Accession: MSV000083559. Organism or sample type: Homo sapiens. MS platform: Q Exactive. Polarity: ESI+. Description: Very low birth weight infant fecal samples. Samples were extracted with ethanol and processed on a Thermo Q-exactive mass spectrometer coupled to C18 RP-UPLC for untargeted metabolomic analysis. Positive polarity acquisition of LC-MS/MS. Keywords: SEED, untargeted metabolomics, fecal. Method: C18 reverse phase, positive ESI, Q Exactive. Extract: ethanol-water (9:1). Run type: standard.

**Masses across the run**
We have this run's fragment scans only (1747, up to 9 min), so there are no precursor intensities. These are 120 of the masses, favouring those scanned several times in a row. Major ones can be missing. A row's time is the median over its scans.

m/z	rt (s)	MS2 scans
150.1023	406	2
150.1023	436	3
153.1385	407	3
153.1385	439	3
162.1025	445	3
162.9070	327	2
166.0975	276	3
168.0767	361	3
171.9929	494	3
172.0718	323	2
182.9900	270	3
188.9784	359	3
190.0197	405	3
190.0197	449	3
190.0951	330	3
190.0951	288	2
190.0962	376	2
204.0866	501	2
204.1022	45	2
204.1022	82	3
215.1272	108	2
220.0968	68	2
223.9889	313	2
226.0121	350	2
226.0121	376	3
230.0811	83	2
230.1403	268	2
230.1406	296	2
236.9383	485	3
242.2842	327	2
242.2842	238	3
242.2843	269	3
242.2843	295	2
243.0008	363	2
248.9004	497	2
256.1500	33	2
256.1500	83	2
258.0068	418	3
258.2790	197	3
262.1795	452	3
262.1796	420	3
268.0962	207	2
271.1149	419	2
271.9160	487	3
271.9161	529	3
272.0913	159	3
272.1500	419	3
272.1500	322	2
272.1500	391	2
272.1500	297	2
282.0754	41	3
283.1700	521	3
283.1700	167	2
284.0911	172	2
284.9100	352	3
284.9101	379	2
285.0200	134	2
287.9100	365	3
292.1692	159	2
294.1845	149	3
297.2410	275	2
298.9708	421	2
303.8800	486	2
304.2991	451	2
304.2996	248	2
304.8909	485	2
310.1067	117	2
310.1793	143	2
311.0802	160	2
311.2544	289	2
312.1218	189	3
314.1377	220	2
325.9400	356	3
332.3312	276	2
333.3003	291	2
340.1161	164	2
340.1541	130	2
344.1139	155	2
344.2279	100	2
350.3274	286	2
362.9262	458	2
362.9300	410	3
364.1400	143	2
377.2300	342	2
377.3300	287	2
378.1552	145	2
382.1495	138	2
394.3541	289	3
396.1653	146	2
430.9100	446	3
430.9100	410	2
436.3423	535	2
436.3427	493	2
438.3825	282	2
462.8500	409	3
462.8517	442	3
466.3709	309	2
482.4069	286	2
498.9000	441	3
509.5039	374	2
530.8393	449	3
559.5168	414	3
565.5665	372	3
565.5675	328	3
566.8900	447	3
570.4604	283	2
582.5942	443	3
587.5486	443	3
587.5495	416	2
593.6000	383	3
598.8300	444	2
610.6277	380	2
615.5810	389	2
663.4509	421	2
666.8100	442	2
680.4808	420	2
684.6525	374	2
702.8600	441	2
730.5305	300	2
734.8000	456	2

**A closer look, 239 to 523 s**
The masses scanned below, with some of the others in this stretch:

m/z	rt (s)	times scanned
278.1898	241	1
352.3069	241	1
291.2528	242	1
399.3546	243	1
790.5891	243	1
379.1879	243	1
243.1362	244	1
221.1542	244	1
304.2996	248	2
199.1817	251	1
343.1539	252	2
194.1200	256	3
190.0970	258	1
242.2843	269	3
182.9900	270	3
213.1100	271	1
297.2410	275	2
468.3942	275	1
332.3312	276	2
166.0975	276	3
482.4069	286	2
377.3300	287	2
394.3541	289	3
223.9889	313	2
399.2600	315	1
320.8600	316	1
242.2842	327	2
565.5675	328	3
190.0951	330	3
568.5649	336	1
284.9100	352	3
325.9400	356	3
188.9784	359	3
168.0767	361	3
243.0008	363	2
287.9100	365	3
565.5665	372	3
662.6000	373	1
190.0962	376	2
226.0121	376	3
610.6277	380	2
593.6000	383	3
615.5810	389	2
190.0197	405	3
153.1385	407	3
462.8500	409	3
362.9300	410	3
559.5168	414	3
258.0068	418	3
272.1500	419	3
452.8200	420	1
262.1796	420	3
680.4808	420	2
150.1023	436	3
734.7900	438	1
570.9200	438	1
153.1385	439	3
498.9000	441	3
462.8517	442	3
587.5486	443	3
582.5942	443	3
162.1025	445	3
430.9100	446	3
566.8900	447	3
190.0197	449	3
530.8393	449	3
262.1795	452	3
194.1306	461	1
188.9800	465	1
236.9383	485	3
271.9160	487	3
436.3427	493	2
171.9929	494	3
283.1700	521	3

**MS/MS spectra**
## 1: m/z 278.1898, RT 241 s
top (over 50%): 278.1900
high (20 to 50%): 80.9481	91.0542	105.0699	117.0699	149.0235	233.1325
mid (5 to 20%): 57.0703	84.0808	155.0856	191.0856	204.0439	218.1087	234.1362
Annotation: Ion formula C20H24N+; adduct and structure open. (p = 1.00).
Peak assignments: 278.1900 = C20H24N+ precursor | 233.1325 = C18H17+ (C2H7N lost) | 218.1087 = C17H14+• | 191.0856 = C15H11+ (C5H13N lost) | 155.0856 = C12H11+ | 117.0699 = C9H9+ | 105.0699 = C8H9+ | 91.0542 = C7H7+ | 84.0808 = C5H10N+ | 57.0703 = C4H9+

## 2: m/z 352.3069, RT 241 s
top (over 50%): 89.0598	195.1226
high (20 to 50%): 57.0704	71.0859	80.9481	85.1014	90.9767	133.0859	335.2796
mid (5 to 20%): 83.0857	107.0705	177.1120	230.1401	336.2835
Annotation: [M+NH4]+ of C18H38O5; a weak lead is 2-[2-[2-(2-decoxyethoxy)ethoxy]ethoxy]ethanol, CCCCCCCCCCOCCOCCOCCOCCO or something close to it. (p = 0.62). Likely class: Organooxygen compounds.
Peak assignments: 335.2796 = C18H39O5+ (NH3 lost) | 195.1226 = C8H19O5+ | 107.0705 = C4H11O3+ | 85.1014 = C6H13+ | 83.0857 = C6H11+ | 71.0859 = C5H11+ | 57.0704 = C4H9+

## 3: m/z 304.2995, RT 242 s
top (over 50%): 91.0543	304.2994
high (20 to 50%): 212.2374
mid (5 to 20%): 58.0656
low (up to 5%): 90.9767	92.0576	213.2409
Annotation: [M]+ of C21H38N; a weak lead is Benzododecinium, CCCCCCCCCCCC[N+](C)(C)Cc1ccccc1 or something close to it. (p = 0.54).
Peak assignments: 304.2994 = C21H38N+ precursor | 212.2374 = C14H30N+ (C7H8 lost) | 91.0543 = C7H7+ | 58.0656 = C3H8N+

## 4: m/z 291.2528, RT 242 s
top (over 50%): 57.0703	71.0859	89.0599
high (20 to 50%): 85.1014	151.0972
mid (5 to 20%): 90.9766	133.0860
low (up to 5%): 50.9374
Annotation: Likely 2-[2-(2-decoxyethoxy)ethoxy]ethanol, CCCCCCCCCCOCCOCCOCCO or a close isomer (C16H34O4, [M+H]+). (p = 0.74).
Peak assignments: 151.0972 = C6H15O4+ | 85.1014 = C6H13+ | 71.0859 = C5H11+ | 57.0703 = C4H9+

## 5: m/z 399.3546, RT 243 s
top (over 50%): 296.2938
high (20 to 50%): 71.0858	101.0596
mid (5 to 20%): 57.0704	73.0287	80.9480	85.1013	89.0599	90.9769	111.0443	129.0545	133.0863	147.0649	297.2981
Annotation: Likely pendecamaine, CCCCCCCCCCCCCCCC(=O)NCCC[N+](C)(C)CC(=O)[O-] or a close isomer (C23H46N2O3, [M+H]+). (p = 0.80).
Peak assignments: 296.2938 = C19H38NO+ | 129.0545 = C6H9O3+ | 111.0443 = C6H7O2+ | 101.0596 = C5H9O2+ | 85.1013 = C6H13+ | 73.0287 = C3H5O2+ | 71.0858 = C5H11+ | 57.0704 = C4H9+

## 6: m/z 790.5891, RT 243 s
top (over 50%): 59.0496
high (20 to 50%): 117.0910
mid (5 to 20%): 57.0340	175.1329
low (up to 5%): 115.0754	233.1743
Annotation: [M+NH4]+ of C39H80O14, probably CC(O)COC(C)COC(C)COC(C)COC(C)COC(C)COC(C)COC(C)COC(C)COC(C)COC(C)COC(C)COC(C)CO. (p = 0.77).
Peak assignments: 233.1743 = C12H25O4+ | 175.1329 = C9H19O3+ | 117.0910 = C6H13O2+ | 115.0754 = C6H11O2+ | 59.0496 = C3H7O+ | 57.0340 = C3H5O+
Candidates for C39H80O14 [M+NH4]+, with the chance of each: CC(O)COC(C)COC(C)COC(C)COC(C)COC(C)COC(C)COC(C)COC(C)COC(C)COC(C)COC(C)COC(C)CO, p=0.77 | something else, p=0.23

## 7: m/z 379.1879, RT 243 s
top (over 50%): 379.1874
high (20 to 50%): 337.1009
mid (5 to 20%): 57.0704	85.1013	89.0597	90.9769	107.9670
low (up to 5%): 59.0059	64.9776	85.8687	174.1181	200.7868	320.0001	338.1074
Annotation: Low-mass fragments fit 89.0597 C4H9O2+, 85.1013 C6H13+, 57.0704 C4H9+. Possible markers: 89.0597 (polyethylene glycol unit).

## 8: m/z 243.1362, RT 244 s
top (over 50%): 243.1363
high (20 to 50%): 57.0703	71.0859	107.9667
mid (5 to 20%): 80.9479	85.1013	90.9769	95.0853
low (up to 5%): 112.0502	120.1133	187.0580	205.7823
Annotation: Ion formula C14H20NaO2+; adduct and structure open. Another ion of the same compound would help confirm this. (p = 0.98).
Peak assignments: 243.1363 = C14H20NaO2+ precursor | 95.0853 = C7H11+ | 85.1013 = C6H13+ | 71.0859 = C5H11+ | 57.0703 = C4H9+

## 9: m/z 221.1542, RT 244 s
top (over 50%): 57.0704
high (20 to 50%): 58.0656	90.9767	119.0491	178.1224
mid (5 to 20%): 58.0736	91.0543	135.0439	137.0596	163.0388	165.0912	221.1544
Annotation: [M+H]+ of C14H20O2, probably 2,6-Di-tert-butyl-1,4-benzoquinone, CC(C)(C)C1=CC(=O)C=C(C(C)(C)C)C1=O. (p = 0.83).
Peak assignments: 221.1544 = C14H21O2+ precursor | 165.0912 = C10H13O2+ (*C1=CC(=O)C=C(C(C)(C)C)C1=O) | 137.0596 = C8H9O2+ (C6H12 lost) | 135.0439 = C8H7O2+ (C6H14 lost) | 119.0491 = C8H7O+ | 91.0543 = C7H7+ | 57.0704 = C4H9+ (*C(C)(C)C)
Candidates for C14H20O2 [M+H]+, with the chance of each: 2,6-Di-tert-butyl-1,4-benzoquinone, CC(C)(C)C1=CC(=O)C=C(C(C)(C)C)C1=O, p=0.83 | CC(C)(C)C1=CC(=O)C(C(C)(C)C)=CC1=O, p=0.07 | something else, p=0.10

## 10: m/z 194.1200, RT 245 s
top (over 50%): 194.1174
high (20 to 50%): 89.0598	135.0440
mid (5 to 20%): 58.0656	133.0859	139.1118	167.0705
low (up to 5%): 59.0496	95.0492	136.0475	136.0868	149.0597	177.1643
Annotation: Ion C11H16NO2+, likely [M+H]+ of C11H15NO2; structure open. (p = 0.80).
Peak assignments: 194.1174 = C11H16NO2+ precursor | 149.0597 = C9H9O2+ (C2H7N lost) | 139.1118 = C9H15O+ (C2HNO lost) | 135.0440 = C8H7O2+ (C3H9N lost) | 95.0492 = C6H7O+ (C5H9NO lost) | 59.0496 = C3H7O+ | 58.0656 = C3H8N+
Candidates for C11H15NO2 [M+H]+, with the chance of each: Butyl 4-aminobenzoate, CCCCOC(=O)c1ccc(N)cc1, p=0.20 | pentyl pyridine-4-carboxylate, CCCCCOC(=O)c1ccncc1, p=0.04 | something else, p=0.76

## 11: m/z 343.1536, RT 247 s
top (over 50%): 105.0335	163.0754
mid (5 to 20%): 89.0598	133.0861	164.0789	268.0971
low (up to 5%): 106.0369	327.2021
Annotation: [M+H]+ of C20H22O5; best candidate, uncertain: Di(propylene glycol) dibenzoate, CC(COCC(C)OC(=O)c1ccccc1)OC(=O)c1ccccc1. (p = 0.60).
Peak assignments: 163.0754 = C10H11O2+ | 105.0335 = C7H5O+
Candidates for C20H22O5 [M+H]+, with the chance of each: Di(propylene glycol) dibenzoate, CC(COCC(C)OC(=O)c1ccccc1)OC(=O)c1ccccc1, p=0.60 | 2-(2-benzoyloxypropoxy)propyl benzoate, CC(COC(=O)c1ccccc1)OCC(C)OC(=O)c1ccccc1, p=0.11 | 3-(3-benzoyloxypropoxy)propyl benzoate, O=C(OCCCOCCCOC(=O)c1ccccc1)c1ccccc1, p=0.10 | 2-(1-benzoyloxypropan-2-yloxy)propyl benzoate, CC(COC(=O)c1ccccc1)OC(C)COC(=O)c1ccccc1, p=0.09 | something else, p=0.10

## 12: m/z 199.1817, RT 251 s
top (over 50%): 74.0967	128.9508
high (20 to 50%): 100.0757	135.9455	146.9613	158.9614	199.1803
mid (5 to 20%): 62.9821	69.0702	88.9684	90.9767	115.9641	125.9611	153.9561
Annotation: Tentative composition C11H23N2O+. Some main peaks are unassigned, so the spectrum may be mixed.

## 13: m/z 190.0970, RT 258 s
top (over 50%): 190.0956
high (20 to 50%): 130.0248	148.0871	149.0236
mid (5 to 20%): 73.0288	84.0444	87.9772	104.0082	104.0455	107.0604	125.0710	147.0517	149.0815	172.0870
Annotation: Neutral losses: H2O to 172.0870, C2H2O to 148.0871. Low-mass fragments fit 107.0604 C6H7N2+, 84.0444 C4H6NO+. Possible markers: 84.0444 (glutamate or glutamine fragment).

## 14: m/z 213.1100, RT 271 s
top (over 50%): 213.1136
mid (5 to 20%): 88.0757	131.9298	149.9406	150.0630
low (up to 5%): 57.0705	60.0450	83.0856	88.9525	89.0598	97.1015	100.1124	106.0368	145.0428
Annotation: Likely inorganic or metal-containing ion. A better scan would help confirm this. (p = 0.78)

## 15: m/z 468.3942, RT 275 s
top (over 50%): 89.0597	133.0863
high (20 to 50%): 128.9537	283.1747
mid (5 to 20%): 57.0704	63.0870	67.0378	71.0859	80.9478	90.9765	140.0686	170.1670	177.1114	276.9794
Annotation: Low-mass fragments fit 133.0863 C6H13O3+, 89.0597 C4H9O2+, 71.0859 C5H11+, 57.0704 C4H9+. Possible markers: 133.0863 (polyethylene glycol unit), 89.0597 (polyethylene glycol unit).

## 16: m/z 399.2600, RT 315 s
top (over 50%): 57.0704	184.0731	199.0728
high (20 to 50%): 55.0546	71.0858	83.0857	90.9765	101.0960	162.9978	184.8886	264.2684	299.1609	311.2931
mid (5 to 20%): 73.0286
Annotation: Low-mass fragments fit 83.0857 C6H11+, 73.0286 C3H5O2+, 71.0858 C5H11+, 57.0704 C4H9+, 55.0546 C4H7+.

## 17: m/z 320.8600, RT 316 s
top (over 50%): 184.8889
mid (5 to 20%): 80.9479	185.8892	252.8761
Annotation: Likely inorganic or metal-containing ion. (p = 0.80)

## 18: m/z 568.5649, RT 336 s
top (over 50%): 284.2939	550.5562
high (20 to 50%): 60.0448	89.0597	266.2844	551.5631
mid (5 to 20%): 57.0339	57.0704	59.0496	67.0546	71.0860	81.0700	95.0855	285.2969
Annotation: Probably Cer 36:0;O2, C36H73NO3, as [M+H]+. (p = 0.80).
Peak assignments: 550.5562 = C36H72NO2+ (H2O lost) | 284.2939 = C18H38NO+ | 266.2844 = C18H36N+ | 95.0855 = C7H11+ | 81.0700 = C6H9+ | 71.0860 = C5H11+ | 67.0546 = C5H7+ | 60.0448 = C2H6NO+ | 59.0496 = C3H7O+ | 57.0704 = C4H9+ | 57.0339 = C3H5O+

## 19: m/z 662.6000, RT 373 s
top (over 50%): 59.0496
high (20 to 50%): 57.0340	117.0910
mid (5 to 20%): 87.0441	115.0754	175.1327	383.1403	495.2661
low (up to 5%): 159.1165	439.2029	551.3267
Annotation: Low-mass fragments fit 87.0441 C4H7O2+, 59.0496 C3H7O+, 57.0340 C3H5O+.

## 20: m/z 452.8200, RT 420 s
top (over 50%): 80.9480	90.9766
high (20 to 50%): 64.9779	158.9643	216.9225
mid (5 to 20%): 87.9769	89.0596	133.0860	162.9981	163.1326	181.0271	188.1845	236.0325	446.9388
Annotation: Likely inorganic or metal-containing ion. (p = 0.80)

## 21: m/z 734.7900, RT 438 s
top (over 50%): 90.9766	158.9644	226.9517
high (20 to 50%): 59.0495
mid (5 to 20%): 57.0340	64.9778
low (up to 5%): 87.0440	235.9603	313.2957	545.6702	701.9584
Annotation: Low-mass fragments fit 59.0495 C3H7O+, 57.0340 C3H5O+.

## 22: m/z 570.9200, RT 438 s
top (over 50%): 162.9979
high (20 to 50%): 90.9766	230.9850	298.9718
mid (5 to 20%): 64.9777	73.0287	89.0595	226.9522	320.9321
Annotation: Likely inorganic or metal-containing ion. (p = 0.80)

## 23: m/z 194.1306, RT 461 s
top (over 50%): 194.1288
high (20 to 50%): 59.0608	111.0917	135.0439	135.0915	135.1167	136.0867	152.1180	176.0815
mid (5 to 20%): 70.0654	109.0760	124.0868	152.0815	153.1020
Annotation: Low-mass fragments fit 135.1167 C10H15+, 111.0917 C6H11N2+, 109.0760 C6H9N2+, 70.0654 C4H8N+, 59.0608 C2H7N2+. Possible markers: 70.0654 (proline immonium).

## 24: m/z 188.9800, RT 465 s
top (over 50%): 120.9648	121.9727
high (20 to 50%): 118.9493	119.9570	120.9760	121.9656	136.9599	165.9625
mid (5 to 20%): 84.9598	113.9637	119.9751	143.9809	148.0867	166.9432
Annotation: Likely inorganic or metal-containing ion. (p = 0.80)

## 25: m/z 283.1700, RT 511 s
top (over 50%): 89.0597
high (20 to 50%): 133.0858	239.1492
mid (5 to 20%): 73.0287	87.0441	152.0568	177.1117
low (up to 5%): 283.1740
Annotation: Low-mass fragments fit 89.0597 C4H9O2+, 87.0441 C4H7O2+, 73.0287 C3H5O2+. Possible markers: 89.0597 (polyethylene glycol unit).

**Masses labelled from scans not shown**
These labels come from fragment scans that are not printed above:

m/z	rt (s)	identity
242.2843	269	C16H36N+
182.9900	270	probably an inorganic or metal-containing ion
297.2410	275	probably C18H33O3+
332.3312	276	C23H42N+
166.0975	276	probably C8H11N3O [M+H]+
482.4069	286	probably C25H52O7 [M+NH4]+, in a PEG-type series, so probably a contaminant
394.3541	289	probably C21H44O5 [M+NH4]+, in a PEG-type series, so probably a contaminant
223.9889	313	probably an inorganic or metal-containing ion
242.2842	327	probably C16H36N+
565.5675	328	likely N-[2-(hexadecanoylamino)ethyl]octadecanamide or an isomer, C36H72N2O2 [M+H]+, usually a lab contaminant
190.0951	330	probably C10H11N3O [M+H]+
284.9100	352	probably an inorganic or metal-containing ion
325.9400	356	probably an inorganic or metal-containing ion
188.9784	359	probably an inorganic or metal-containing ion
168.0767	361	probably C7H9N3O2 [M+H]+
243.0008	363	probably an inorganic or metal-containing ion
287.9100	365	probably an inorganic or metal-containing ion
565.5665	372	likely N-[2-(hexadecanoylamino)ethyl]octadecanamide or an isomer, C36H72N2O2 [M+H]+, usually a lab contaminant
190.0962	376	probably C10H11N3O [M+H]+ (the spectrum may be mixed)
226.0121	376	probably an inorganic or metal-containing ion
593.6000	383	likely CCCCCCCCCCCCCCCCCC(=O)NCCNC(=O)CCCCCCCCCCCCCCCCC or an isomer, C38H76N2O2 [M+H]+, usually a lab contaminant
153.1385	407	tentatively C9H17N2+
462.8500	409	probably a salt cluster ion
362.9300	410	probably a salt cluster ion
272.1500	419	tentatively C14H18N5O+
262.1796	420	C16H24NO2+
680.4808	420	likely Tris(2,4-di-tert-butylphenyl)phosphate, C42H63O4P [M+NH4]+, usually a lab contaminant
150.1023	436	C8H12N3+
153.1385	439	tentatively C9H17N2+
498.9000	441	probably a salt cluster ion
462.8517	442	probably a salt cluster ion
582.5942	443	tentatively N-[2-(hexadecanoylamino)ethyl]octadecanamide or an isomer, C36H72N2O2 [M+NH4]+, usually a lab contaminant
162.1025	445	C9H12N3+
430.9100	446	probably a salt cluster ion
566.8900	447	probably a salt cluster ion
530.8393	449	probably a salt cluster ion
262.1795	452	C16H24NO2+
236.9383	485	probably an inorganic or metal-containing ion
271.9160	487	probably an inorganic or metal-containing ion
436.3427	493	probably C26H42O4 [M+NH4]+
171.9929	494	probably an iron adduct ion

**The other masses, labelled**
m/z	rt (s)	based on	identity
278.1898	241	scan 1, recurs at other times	C20H24N+ (perhaps background, or a peak's tail)
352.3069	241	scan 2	tentatively 2-[2-[2-(2-decoxyethoxy)ethoxy]ethoxy]ethanol or an isomer, C18H38O5 [M+NH4]+, usually a lab contaminant
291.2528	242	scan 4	likely 2-[2-(2-decoxyethoxy)ethoxy]ethanol or an isomer, C16H34O4 [M+H]+, usually a lab contaminant
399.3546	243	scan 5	likely pendecamaine or an isomer, C23H46N2O3 [M+H]+, usually a lab contaminant
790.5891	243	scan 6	likely CC(O)COC(C)COC(C)COC(C)COC(C)COC(C)COC(C)COC(C)COC(C)COC(C)COC(C)COC(C)COC(C)CO, C39H80O14 [M+NH4]+, usually a lab contaminant
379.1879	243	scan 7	unlabelled
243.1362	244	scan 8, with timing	probably [M+Na]+ of the molecule that gives 221.1542 (likely 2,6-Di-tert-butyl-1,4-benzoquinone), usually a lab contaminant
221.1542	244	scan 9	likely 2,6-Di-tert-butyl-1,4-benzoquinone, C14H20O2 [M+H]+, usually a lab contaminant
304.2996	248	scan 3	tentatively Benzododecinium or an isomer, C21H38N [M]+, usually a lab contaminant
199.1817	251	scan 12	tentatively C11H23N2O+ (the spectrum may be mixed)
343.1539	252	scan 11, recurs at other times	tentatively Di(propylene glycol) dibenzoate, C20H22O5 [M+H]+, usually a lab contaminant (perhaps background, or a peak's tail)
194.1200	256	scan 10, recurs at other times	probably C11H15NO2 [M+H]+ (perhaps background, or a peak's tail)
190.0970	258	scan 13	unlabelled
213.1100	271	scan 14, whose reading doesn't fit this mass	unlabelled
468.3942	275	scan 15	unlabelled
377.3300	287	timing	probably [M+H]+ of the molecule that gives 394.3541 (C21H44O5), in a PEG-type series, so probably a contaminant
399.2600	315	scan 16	unlabelled
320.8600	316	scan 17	probably an inorganic or metal-containing ion
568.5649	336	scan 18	likely Cer 36:0;O2, C36H73NO3 [M+H]+
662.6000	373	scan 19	unlabelled
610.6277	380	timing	probably [M+NH4]+ of the molecule that gives 593.6000 (C38H76N2O2), usually a lab contaminant
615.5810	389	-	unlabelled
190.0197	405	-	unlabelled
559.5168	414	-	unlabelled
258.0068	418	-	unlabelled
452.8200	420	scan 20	probably an inorganic or metal-containing ion
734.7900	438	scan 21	unlabelled
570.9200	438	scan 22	probably an inorganic or metal-containing ion
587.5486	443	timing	probably [M+Na]+ of the molecule that gives 582.5942 (tentatively N-[2-(hexadecanoylamino)ethyl]octadecanamide or an isomer), usually a lab contaminant
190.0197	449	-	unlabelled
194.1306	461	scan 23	unlabelled
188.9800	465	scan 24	probably an inorganic or metal-containing ion
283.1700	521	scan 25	unlabelled

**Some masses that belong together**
- At 244 s, 2 masses probably come from one molecule, likely 2,6-Di-tert-butyl-1,4-benzoquinone (C14H20O2), usually a lab contaminant: 221.1542 [M+H]+ and 243.1362 [M+Na]+.
- At 289 s, 2 masses probably come from one molecule, C21H44O5, in a PEG-type series, so probably a contaminant: 394.3541 [M+NH4]+ and 377.3300 [M+H]+.
- At 383 s, 2 masses probably come from one molecule, likely CCCCCCCCCCCCCCCCCC(=O)NCCNC(=O)CCCCCCCCCCCCCCCCC or an isomer (C38H76N2O2), usually a lab contaminant: 593.6000 [M+H]+ and 610.6277 [M+NH4]+.
- At 443 s, 2 masses probably come from one molecule, tentatively N-[2-(hexadecanoylamino)ethyl]octadecanamide or an isomer (C36H72N2O2), usually a lab contaminant: 582.5942 [M+NH4]+ and 587.5486 [M+Na]+.